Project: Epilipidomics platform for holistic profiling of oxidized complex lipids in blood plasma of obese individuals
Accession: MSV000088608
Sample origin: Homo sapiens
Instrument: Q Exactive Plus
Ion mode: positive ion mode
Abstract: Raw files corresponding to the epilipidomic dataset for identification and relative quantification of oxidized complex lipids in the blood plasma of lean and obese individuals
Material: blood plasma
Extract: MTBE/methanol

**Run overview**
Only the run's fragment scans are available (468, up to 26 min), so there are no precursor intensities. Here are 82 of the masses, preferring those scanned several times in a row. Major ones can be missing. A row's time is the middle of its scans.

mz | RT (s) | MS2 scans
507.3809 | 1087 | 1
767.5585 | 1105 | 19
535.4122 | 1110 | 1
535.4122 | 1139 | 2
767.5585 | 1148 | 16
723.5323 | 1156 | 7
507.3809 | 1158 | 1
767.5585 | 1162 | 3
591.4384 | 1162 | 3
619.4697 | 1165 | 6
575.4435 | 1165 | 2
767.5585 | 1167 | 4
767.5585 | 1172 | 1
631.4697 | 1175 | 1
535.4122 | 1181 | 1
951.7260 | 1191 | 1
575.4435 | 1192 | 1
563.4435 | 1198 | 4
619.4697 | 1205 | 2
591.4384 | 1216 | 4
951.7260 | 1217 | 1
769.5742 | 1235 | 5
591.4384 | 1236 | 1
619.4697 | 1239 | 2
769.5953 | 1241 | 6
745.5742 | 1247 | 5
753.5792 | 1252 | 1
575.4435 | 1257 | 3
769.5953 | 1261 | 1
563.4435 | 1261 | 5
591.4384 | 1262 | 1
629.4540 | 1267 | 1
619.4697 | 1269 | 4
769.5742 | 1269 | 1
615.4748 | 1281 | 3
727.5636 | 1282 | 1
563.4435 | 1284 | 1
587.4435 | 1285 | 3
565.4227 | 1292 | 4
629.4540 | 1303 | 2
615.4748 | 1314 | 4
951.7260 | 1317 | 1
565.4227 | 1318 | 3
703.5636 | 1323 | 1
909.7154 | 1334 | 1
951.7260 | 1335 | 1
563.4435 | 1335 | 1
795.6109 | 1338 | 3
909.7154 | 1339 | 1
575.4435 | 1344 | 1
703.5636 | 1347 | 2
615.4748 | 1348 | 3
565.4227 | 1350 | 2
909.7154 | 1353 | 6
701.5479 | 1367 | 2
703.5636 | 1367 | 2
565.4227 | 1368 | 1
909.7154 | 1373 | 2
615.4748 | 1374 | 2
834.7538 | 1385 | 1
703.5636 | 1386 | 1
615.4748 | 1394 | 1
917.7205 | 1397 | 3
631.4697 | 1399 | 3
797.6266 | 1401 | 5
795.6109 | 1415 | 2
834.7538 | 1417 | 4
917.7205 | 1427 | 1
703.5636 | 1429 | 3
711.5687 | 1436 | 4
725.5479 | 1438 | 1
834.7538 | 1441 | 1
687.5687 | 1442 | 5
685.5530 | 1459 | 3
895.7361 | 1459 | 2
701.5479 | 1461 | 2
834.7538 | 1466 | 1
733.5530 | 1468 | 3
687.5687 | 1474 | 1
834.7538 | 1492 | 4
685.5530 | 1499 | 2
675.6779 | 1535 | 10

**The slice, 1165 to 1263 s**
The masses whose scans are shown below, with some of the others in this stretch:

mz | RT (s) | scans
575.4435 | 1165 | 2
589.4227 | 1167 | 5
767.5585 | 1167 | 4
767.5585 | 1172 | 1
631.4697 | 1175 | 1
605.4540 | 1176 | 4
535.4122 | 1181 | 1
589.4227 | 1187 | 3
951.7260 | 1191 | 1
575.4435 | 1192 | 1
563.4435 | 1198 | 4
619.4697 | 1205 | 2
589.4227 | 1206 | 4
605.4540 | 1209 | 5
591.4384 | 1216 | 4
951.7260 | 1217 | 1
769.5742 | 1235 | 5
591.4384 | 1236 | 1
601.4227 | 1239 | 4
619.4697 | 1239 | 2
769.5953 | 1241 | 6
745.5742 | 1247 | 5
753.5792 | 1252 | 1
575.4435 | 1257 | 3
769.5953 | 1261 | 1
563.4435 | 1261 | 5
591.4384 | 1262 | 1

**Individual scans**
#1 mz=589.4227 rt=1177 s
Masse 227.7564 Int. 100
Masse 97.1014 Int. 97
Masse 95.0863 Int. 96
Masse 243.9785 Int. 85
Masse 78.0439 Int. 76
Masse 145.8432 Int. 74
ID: Ion formula probably C32H62O7P+.

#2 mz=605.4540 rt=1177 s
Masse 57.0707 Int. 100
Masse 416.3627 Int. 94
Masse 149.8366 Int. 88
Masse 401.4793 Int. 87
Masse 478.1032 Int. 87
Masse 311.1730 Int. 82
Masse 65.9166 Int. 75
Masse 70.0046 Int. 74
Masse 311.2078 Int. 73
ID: Ion formula probably C33H66O7P+. This scan alone may not settle the call. Some main peaks are unassigned, so the spectrum may be mixed.

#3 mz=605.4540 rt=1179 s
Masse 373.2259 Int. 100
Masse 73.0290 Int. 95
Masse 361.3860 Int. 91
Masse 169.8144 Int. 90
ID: Ion formula probably C33H66O7P+. This scan alone may not settle the call. Some main peaks are unassigned, so the spectrum may be mixed.

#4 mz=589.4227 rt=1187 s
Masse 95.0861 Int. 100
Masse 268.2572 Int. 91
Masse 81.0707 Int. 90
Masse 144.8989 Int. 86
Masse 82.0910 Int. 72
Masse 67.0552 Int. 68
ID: C32H62O7P+; most likely C32H63O8P as [M+H-H2O]+. No structure assigned. This scan alone may not settle the call. Confidence 0.77.
Peak formulas, by exact mass:
95.0861 = C7H11+
81.0707 = C6H9+
67.0552 = C5H7+

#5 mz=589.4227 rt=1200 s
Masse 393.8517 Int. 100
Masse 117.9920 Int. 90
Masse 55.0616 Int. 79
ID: Ion formula probably C32H62O7P+. This scan alone may not settle the call.

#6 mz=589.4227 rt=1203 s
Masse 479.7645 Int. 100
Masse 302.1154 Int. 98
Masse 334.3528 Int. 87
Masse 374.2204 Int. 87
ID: Ion formula probably C32H62O7P+. This scan alone may not settle the call.

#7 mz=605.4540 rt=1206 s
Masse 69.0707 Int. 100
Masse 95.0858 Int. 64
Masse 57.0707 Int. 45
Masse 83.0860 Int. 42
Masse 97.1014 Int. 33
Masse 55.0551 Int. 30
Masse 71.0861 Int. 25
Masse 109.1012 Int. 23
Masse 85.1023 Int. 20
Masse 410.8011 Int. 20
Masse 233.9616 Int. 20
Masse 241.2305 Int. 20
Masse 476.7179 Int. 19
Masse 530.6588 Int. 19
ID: Small ions: 109.1012 C8H13+, 97.1014 C7H13+, 95.0858 C7H11+, 83.0860 C6H11+, 71.0861 C5H11+.

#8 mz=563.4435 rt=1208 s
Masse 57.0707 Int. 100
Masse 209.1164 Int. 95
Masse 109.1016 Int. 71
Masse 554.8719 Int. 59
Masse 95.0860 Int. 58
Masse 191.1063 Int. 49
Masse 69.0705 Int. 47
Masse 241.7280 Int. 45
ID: C36H60NaO3+; most likely C36H60O3 as [M+Na]+. No structure assigned. Confidence 0.72. Likely class: Steroids and steroid derivatives. This scan alone may not settle the call.
Peak formulas, by exact mass:
209.1164 = C10H18NaO3+
109.1016 = C8H13+
95.0860 = C7H11+
69.0705 = C5H9+
57.0707 = C4H9+
Chance of each structure for C36H60O3 [M+Na]+:
CC(=O)CCCCCCC(=O)OC1CCC2(C)C(=CCC3C2CCC2(C)C(C(C)CCCC(C)C)CCC32)C1, p=12%
CC(C)CCCC(C)C1CCC2C3CC=C4CC(OC(=O)CCCCCCCC=O)CCC4(C)C3CCC12C, p=11%
something else, p=77%

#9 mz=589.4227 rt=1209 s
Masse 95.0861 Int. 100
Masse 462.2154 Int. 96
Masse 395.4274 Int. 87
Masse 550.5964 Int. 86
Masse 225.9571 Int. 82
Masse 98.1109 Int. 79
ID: Ion formula probably C32H62O7P+. This scan alone may not settle the call.

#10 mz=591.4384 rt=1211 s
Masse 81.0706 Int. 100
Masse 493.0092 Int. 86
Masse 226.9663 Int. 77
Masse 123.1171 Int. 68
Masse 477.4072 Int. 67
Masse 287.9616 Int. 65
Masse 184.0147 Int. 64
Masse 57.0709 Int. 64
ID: Ion formula probably C37H60NaO4+. This ion alone may not settle the call. Confidence 0.54.
Peak formulas, by exact mass:
184.0147 = C9H5NaO3+•
123.1171 = C9H15+
81.0706 = C6H9+
57.0709 = C4H9+

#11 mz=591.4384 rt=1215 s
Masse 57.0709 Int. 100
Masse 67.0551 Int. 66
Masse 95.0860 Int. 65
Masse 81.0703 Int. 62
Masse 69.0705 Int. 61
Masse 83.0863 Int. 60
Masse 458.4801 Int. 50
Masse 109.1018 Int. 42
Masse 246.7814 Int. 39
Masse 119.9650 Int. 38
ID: Ion formula probably C37H60NaO4+. This ion alone may not settle the call. Confidence 0.55.
Peak formulas, by exact mass:
109.1018 = C8H13+
95.0860 = C7H11+
83.0863 = C6H11+
81.0703 = C6H9+
69.0705 = C5H9+
67.0551 = C5H7+
57.0709 = C4H9+

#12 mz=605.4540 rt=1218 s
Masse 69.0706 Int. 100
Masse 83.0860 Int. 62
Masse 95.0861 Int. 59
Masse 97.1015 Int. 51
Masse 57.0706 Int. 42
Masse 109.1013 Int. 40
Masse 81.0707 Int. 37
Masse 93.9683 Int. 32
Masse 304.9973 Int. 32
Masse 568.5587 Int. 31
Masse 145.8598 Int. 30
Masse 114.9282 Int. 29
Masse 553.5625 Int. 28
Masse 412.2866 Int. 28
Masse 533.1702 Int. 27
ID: Tentatively the lipid PA O-30:1 (C33H65O7P, [M+H]+). Confidence 0.53.
Peak formulas, by exact mass:
109.1013 = C8H13+
97.1015 = C7H13+
95.0861 = C7H11+
83.0860 = C6H11+
81.0707 = C6H9+
69.0706 = C5H9+
57.0706 = C4H9+

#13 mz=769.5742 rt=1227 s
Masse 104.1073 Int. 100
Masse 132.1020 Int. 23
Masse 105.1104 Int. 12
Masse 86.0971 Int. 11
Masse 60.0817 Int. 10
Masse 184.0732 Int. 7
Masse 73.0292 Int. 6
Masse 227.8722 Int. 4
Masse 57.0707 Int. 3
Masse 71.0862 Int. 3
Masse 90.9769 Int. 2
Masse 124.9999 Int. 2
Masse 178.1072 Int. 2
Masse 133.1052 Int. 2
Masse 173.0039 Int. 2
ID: Small ions: 104.1073 C5H14NO+, 86.0971 C5H12N+, 73.0292 C3H5O2+. Possible markers: 104.1073 (choline).

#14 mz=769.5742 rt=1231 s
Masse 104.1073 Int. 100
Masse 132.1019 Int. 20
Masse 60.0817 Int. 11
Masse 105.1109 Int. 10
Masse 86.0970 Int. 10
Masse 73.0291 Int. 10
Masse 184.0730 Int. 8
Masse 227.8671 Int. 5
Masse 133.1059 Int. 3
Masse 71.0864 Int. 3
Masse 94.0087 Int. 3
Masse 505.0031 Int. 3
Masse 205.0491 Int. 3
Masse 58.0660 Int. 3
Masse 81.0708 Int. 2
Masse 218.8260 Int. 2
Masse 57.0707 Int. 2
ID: Small ions: 104.1073 C5H14NO+, 86.0970 C5H12N+, 73.0291 C3H5O2+. Possible markers: 104.1073 (choline).

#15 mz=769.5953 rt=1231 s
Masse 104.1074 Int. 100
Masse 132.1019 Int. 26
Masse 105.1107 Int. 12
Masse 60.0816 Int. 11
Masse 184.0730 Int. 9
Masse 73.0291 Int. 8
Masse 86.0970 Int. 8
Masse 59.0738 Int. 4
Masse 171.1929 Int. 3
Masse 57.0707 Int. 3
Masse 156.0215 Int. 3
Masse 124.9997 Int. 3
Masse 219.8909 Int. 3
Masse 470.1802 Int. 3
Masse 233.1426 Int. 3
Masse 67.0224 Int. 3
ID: Small ions: 104.1074 C5H14NO+, 86.0970 C5H12N+, 73.0291 C3H5O2+. Possible markers: 104.1074 (choline).

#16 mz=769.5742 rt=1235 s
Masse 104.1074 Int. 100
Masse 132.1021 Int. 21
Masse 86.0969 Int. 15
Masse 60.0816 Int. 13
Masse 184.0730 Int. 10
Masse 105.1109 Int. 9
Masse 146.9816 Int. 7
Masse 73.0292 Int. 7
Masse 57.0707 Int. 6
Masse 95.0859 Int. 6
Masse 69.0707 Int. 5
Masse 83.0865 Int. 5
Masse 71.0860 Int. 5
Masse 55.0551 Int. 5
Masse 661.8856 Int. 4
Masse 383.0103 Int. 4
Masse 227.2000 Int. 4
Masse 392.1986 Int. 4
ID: Small ions: 132.1021 C6H14NO2+, 104.1074 C5H14NO+, 95.0859 C7H11+, 86.0969 C5H12N+, 73.0292 C3H5O2+. Possible markers: 104.1074 (choline).

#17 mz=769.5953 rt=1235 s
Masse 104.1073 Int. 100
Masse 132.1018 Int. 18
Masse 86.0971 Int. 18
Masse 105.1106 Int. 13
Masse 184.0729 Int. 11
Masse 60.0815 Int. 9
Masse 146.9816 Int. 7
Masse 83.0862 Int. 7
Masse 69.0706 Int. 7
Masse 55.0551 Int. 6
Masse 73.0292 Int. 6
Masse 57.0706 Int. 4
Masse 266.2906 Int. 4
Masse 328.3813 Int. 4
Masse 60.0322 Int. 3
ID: Small ions: 104.1073 C5H14NO+, 86.0971 C5H12N+, 83.0862 C6H11+, 73.0292 C3H5O2+, 69.0706 C5H9+, 60.0815 C3H10N+. Possible markers: 104.1073 (choline).

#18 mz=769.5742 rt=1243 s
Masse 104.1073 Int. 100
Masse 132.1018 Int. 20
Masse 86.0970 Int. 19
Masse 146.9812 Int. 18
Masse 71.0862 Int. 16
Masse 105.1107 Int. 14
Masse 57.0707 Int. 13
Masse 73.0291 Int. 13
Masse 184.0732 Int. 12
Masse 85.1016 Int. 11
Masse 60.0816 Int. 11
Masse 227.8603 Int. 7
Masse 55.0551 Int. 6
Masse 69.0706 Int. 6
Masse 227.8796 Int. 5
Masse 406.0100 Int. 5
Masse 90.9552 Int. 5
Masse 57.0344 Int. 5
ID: Small ions: 104.1073 C5H14NO+, 86.0970 C5H12N+, 85.1016 C6H13+, 73.0291 C3H5O2+, 71.0862 C5H11+. Possible markers: 104.1073 (choline).

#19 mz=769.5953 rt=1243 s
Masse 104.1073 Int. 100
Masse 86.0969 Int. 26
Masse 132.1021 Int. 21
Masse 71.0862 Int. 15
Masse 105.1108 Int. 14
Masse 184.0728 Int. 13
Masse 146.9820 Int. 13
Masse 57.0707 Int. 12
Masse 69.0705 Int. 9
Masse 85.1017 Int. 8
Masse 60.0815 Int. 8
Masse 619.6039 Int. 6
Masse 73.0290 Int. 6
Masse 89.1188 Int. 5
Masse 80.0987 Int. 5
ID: Small ions: 132.1021 C6H14NO2+, 104.1073 C5H14NO+, 86.0969 C5H12N+, 85.1017 C6H13+, 73.0290 C3H5O2+, 71.0862 C5H11+, 69.0705 C5H9+, 60.0815 C3H10N+. Possible markers: 104.1073 (choline).

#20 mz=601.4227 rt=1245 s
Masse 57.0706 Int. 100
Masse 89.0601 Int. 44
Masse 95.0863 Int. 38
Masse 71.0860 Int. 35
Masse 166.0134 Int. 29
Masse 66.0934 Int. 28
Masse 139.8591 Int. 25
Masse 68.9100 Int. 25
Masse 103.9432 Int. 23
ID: Small ions: 95.0863 C7H11+, 89.0601 C4H9O2+, 71.0860 C5H11+. Possible markers: 89.0601 (polyethylene glycol unit).

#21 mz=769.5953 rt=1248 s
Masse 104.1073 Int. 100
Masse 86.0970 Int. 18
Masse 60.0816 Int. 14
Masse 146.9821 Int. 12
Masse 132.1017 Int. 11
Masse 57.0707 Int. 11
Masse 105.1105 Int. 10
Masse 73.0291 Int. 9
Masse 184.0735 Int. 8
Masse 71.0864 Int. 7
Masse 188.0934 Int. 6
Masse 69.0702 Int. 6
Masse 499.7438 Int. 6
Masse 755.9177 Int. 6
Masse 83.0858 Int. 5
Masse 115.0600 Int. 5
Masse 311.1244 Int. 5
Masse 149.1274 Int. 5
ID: Small ions: 104.1073 C5H14NO+, 86.0970 C5H12N+, 83.0858 C6H11+, 73.0291 C3H5O2+, 69.0702 C5H9+. Possible markers: 104.1073 (choline).

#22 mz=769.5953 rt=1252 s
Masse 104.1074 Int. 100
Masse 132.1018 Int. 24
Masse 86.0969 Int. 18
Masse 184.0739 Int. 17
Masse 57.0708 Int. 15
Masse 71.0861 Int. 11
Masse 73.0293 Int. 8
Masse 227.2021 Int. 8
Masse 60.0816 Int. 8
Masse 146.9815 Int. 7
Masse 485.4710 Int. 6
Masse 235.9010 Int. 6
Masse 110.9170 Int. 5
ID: Small ions: 104.1074 C5H14NO+, 86.0969 C5H12N+, 71.0861 C5H11+. Possible markers: 104.1074 (choline).

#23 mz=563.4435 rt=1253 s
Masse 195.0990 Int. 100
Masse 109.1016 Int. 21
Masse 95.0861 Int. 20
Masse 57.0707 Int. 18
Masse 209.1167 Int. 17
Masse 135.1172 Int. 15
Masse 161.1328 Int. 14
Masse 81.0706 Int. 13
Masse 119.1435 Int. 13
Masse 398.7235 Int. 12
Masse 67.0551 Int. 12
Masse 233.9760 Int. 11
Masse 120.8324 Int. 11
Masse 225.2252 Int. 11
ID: Ion formula probably C36H60NaO3+. Confidence 0.61.
Peak formulas, by exact mass:
209.1167 = C10H18NaO3+
195.0990 = C9H16NaO3+
161.1328 = C12H17+
135.1172 = C10H15+
109.1016 = C8H13+
95.0861 = C7H11+
81.0706 = C6H9+
67.0551 = C5H7+
57.0707 = C4H9+
Chance of each structure for C36H60O3 [M+Na]+:
CC(C)CCCC(C)C1CCC2C3CC=C4CC(OC(=O)CCCCCCCC=O)CCC4(C)C3CCC12C, p=33%
CC(=O)CCCCCCC(=O)OC1CCC2(C)C(=CCC3C2CCC2(C)C(C(C)CCCC(C)C)CCC32)C1, p=7%
something else, p=60%

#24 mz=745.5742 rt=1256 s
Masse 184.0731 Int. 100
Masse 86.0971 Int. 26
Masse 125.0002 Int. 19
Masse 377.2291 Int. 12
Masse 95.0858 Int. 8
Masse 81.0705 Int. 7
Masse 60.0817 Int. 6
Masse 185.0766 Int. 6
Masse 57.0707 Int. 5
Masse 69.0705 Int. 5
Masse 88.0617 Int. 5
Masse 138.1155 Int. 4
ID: Small ions: 95.0858 C7H11+, 86.0971 C5H12N+, 81.0705 C6H9+.

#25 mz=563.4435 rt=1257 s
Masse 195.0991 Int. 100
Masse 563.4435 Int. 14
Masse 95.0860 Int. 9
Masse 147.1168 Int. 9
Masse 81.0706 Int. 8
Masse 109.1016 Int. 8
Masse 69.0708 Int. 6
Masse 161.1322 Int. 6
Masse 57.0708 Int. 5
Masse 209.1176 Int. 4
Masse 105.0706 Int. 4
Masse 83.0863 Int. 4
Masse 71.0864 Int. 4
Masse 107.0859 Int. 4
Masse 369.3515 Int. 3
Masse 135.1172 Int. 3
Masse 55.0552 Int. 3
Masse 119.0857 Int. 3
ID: Ion formula probably C36H60NaO3+. Confidence 0.61.
Peak formulas, by exact mass:
563.4435 = C36H60NaO3+ precursor
209.1176 = C12H17O3+
195.0991 = C9H16NaO3+
161.1322 = C12H17+
147.1168 = C11H15+
109.1016 = C8H13+
105.0706 = C8H9+
95.0860 = C7H11+
83.0863 = C6H11+
81.0706 = C6H9+
71.0864 = C5H11+
69.0708 = C5H9+
57.0708 = C4H9+
Chance of each structure for C36H60O3 [M+Na]+:
CC(C)CCCC(C)C1CCC2C3CC=C4CC(OC(=O)CCCCCCCC=O)CCC4(C)C3CCC12C, p=34%
CC(=O)CCCCCCC(=O)OC1CCC2(C)C(=CCC3C2CCC2(C)C(C(C)CCCC(C)C)CCC32)C1, p=7%
something else, p=59%

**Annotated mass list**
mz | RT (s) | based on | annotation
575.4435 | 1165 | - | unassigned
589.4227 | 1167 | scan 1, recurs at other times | tentatively C32H62O7P+ (perhaps background, or a peak's tail)
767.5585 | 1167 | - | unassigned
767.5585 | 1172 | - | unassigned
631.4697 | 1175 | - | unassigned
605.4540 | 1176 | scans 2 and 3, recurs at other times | tentatively C33H66O7P+ (the spectrum may be mixed) (perhaps background, or a peak's tail)
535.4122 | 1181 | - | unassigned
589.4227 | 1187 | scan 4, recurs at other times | probably C32H63O8P [M+H-H2O]+ (perhaps background, or a peak's tail)
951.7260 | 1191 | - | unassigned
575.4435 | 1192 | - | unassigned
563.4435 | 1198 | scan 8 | probably C36H60O3 [M+Na]+
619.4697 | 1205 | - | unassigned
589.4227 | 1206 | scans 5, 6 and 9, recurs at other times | tentatively C32H62O7P+ (perhaps background, or a peak's tail)
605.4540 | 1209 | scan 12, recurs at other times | tentatively PA O-30:1, C33H65O7P [M+H]+ (perhaps background, or a peak's tail)
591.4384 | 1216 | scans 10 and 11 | tentatively C37H60NaO4+
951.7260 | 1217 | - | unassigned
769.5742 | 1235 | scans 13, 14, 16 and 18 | unassigned
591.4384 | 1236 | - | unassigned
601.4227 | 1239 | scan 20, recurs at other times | unassigned (perhaps background, or a peak's tail)
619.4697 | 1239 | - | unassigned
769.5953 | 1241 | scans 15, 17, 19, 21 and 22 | unassigned
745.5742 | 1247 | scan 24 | unassigned
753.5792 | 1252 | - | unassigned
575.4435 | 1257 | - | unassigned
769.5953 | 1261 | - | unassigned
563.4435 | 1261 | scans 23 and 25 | tentatively C36H60NaO3+
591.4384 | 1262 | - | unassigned